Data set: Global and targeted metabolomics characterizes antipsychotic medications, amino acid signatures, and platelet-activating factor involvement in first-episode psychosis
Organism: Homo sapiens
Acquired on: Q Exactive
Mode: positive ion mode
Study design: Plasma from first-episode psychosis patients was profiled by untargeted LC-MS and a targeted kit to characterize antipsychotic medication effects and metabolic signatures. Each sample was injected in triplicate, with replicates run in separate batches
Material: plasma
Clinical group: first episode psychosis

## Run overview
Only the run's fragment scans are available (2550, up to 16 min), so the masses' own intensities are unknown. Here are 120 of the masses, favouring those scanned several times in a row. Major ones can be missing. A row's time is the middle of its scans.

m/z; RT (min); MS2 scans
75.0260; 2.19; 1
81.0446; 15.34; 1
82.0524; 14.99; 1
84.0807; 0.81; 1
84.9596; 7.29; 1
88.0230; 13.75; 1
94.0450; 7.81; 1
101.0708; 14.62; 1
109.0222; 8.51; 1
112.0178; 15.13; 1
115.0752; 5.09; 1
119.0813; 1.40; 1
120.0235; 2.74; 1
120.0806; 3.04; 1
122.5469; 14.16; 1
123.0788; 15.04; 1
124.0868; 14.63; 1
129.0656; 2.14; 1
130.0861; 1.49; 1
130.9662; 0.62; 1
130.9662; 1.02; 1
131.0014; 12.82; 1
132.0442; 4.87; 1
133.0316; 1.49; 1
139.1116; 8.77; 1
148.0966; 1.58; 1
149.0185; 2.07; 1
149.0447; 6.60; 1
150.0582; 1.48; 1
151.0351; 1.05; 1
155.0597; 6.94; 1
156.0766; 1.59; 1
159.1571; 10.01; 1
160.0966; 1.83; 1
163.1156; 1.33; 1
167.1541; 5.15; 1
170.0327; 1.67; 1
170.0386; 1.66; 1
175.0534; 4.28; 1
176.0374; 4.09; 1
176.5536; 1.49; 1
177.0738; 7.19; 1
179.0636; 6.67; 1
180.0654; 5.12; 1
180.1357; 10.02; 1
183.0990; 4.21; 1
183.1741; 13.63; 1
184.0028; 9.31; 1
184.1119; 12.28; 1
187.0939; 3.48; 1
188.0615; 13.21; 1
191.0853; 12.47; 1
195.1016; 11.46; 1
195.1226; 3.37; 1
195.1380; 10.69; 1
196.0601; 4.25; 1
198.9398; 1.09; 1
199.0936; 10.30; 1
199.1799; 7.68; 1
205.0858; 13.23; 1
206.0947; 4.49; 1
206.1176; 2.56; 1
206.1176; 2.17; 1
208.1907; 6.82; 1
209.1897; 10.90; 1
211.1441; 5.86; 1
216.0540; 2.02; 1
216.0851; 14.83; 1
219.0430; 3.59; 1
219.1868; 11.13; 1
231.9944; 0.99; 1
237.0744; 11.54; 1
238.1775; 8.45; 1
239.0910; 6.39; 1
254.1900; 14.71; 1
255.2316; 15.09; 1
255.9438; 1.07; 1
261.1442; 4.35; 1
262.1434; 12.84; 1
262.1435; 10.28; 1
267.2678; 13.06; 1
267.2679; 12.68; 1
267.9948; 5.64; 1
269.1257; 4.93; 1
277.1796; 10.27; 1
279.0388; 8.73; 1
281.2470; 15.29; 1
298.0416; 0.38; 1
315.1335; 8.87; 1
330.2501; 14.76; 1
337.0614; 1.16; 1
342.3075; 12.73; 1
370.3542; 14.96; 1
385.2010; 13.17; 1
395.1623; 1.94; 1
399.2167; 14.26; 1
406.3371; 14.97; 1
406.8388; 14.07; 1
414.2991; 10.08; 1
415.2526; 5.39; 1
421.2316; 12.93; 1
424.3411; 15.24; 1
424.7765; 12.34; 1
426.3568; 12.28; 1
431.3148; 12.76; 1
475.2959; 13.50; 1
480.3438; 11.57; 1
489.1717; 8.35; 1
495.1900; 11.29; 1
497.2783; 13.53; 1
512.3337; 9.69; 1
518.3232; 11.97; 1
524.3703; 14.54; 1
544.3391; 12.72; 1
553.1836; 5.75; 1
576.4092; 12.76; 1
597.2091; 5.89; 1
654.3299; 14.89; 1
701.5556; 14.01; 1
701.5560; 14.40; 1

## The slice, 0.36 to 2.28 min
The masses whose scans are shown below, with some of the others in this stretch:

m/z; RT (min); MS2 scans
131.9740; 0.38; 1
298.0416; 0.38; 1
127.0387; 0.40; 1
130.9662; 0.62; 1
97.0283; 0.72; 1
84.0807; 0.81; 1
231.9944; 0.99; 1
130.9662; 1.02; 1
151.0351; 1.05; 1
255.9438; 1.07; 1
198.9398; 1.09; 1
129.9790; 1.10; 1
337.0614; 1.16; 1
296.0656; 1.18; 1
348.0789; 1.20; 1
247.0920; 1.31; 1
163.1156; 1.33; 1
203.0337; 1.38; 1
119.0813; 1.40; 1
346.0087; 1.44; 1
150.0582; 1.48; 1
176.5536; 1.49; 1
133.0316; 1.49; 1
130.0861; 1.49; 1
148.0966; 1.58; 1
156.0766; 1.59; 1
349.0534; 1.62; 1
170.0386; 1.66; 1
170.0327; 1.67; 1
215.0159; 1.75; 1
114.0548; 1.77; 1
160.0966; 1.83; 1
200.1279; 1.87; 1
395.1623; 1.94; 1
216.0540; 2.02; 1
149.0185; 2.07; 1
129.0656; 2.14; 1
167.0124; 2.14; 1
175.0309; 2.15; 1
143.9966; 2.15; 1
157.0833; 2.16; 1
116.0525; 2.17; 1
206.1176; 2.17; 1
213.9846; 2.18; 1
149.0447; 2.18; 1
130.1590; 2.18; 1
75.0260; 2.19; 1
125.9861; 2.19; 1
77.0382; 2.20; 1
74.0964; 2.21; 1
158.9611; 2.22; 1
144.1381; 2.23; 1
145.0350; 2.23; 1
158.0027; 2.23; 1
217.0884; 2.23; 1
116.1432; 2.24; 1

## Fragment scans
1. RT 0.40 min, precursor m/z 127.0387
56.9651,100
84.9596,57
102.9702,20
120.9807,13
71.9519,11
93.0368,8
Ion formula probably C6H7O3+. This spectrum alone may not be enough to confirm it. Much of the strong signal is not assigned to this ion.

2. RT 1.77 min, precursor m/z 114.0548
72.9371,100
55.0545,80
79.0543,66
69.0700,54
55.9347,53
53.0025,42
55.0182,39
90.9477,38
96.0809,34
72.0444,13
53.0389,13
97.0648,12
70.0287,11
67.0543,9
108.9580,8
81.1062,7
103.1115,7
Ion formula probably C5H8NO2+.

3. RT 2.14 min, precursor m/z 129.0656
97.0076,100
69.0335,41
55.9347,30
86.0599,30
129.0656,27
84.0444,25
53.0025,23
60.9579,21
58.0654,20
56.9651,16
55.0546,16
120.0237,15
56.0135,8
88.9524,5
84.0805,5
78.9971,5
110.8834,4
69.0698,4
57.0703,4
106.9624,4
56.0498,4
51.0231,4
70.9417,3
The ion is C5H9N2O2+. Much of the strong signal is not assigned to this ion.

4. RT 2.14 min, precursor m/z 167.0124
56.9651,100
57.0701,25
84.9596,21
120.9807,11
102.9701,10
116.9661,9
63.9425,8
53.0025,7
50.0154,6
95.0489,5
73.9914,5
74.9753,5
Likely inorganic or metal-containing ion. Confidence 0.80.

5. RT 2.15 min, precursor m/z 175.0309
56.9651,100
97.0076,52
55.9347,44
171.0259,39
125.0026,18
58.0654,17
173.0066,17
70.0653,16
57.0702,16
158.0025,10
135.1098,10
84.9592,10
Not annotated.

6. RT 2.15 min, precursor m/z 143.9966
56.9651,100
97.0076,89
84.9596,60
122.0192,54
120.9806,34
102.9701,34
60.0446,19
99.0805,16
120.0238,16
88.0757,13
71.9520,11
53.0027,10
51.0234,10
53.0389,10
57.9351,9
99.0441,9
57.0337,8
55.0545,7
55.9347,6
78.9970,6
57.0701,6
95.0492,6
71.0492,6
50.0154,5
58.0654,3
Unassigned.

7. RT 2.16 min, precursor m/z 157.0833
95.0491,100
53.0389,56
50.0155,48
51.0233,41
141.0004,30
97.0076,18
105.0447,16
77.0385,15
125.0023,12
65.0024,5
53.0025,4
Ion formula probably C6H14NaO3+. This spectrum alone may not be enough to confirm it.

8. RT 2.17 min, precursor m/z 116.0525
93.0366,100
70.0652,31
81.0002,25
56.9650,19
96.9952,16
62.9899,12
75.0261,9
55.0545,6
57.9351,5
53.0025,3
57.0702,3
Reads as aluminium adduct ion (AlC3H9N2O+). This scan alone may not settle the call. Confidence 0.73.

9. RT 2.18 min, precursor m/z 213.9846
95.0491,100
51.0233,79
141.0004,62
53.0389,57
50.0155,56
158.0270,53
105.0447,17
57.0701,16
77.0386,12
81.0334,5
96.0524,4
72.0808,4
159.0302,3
No confident match or formula.

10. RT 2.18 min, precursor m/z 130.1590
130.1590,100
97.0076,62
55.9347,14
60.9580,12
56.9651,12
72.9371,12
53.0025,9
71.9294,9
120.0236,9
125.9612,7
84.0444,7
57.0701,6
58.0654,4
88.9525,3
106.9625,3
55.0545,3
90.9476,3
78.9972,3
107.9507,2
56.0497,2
Ion formula probably C8H20N+. This spectrum alone may not be enough to confirm it. Much of the strong signal is not assigned to this ion.

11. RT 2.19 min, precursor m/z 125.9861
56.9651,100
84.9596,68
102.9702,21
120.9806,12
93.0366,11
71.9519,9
Likely inorganic or metal-containing ion. Confidence 0.80.

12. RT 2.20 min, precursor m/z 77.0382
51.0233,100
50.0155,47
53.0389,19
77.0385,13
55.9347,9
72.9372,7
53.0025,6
[M+H-H2O]+ of C6H6O; best candidate, uncertain: Phenol, Oc1ccccc1. Confidence 0.68.
Chance of each structure for C6H6O [M+H-H2O]+: Phenol, Oc1ccccc1: 68%; something else: 32%
Assigned peaks: 50.0155 = C4H2+•; 51.0233 = C4H3+ (loss of C2H2); 77.0385 = C6H5+ (precursor)

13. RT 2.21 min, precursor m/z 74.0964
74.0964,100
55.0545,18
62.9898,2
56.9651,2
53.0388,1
Ion formula probably C4H12N+. This scan alone may not settle the call.

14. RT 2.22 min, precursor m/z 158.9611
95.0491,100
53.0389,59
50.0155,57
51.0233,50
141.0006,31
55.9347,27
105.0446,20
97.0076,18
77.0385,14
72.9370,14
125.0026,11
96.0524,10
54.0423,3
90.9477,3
Reads as iron adduct ion (FeC3H5NO3+). This scan alone may not settle the call. Confidence 0.95.

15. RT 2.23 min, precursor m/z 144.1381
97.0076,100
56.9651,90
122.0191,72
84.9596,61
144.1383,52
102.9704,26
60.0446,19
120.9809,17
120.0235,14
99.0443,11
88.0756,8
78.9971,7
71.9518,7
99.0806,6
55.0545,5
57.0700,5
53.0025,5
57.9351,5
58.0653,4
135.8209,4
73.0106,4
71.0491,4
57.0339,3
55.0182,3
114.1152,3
Ion formula probably C8H18NO+. This spectrum alone may not be enough to confirm it. Much of the strong signal is not assigned to this ion.

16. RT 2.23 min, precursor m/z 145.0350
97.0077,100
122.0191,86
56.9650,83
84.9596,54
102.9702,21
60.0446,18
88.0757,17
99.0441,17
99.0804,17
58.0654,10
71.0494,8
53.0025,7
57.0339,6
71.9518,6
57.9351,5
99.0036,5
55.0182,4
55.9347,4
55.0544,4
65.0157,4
Low-mass fragments fit 99.0441 C5H7O2+.

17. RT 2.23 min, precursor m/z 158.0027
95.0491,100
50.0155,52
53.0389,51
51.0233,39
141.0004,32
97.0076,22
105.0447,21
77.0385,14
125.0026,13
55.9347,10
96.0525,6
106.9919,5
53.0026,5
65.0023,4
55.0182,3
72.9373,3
Low-mass fragments fit 51.0233 C4H3+.

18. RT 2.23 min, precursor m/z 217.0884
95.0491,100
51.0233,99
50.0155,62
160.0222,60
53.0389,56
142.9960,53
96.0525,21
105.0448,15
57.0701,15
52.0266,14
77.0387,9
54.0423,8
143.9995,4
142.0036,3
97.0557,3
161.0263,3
Ranked ion formulas (unconfirmed): C10H17O3S+, score 0.16. Low-mass fragments fit 95.0491 C6H7O+, 57.0701 C4H9+, 53.0389 C4H5+, 51.0233 C4H3+.

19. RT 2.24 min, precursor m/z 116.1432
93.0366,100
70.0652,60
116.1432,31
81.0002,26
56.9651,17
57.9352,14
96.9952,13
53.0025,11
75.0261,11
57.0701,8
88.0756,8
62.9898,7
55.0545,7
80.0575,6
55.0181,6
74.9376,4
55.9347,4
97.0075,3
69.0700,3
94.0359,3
Low-mass fragments fit 57.0701 C4H9+.

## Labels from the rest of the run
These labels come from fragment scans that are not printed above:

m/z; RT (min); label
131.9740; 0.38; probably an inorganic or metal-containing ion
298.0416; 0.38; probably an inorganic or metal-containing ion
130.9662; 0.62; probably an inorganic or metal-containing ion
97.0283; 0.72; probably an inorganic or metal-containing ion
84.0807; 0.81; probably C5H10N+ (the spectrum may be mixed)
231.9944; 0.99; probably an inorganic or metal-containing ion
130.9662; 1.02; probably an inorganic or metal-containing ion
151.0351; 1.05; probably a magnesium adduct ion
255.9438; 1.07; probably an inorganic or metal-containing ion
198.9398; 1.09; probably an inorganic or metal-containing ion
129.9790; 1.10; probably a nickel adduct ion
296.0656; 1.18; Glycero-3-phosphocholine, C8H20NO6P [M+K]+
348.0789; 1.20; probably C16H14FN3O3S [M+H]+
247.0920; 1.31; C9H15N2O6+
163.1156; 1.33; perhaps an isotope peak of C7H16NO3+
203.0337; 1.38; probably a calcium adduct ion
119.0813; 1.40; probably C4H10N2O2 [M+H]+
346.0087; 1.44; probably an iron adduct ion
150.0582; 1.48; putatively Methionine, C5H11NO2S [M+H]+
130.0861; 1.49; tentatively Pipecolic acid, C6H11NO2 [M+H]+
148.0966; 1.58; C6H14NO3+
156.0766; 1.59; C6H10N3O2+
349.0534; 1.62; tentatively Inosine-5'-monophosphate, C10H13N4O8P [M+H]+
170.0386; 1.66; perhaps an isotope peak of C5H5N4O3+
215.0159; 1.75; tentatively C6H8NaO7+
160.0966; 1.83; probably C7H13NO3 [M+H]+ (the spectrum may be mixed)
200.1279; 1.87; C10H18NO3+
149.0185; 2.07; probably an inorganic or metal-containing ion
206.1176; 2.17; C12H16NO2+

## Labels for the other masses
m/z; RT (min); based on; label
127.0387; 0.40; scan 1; tentatively C6H7O3+ (the spectrum may be mixed)
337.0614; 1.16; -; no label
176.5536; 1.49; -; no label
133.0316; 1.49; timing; probably [M+H-NH3]+ of the molecule that gives 150.0582 (putatively Methionine)
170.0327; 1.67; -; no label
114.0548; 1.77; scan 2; tentatively C5H8NO2+
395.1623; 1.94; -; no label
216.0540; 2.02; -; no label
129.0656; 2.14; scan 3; probably C5H9N2O2+ (the spectrum may be mixed)
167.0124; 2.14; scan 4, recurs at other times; probably an inorganic or metal-containing ion (perhaps background, or a peak's tail)
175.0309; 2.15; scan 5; no label
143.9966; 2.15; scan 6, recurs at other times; no label (perhaps background, or a peak's tail)
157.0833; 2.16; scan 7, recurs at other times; tentatively C6H14NaO3+ (perhaps background, or a peak's tail)
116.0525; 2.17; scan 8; probably an aluminium adduct ion
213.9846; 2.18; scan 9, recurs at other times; no label (perhaps background, or a peak's tail)
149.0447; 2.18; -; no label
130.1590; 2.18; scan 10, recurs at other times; tentatively C8H20N+ (the spectrum may be mixed) (perhaps background, or a peak's tail)
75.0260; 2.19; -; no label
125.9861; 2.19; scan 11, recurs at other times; probably an inorganic or metal-containing ion (perhaps background, or a peak's tail)
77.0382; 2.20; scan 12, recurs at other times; tentatively Phenol, C6H6O [M+H-H2O]+ (perhaps background, or a peak's tail)
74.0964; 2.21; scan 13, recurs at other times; tentatively C4H12N+ (perhaps background, or a peak's tail)
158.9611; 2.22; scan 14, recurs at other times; probably an iron adduct ion (perhaps background, or a peak's tail)
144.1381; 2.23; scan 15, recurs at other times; tentatively C8H18NO+ (the spectrum may be mixed) (perhaps background, or a peak's tail)
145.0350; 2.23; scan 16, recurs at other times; no label (perhaps background, or a peak's tail)
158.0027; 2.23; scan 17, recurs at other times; no label (perhaps background, or a peak's tail)
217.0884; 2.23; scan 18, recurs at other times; no label (perhaps background, or a peak's tail)
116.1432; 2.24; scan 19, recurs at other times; no label (perhaps background, or a peak's tail)

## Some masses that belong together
- At 1.48 min, 2 masses probably come from one molecule, putatively Methionine (C5H11NO2S): 150.0582 [M+H]+ and 133.0316 [M+H-NH3]+.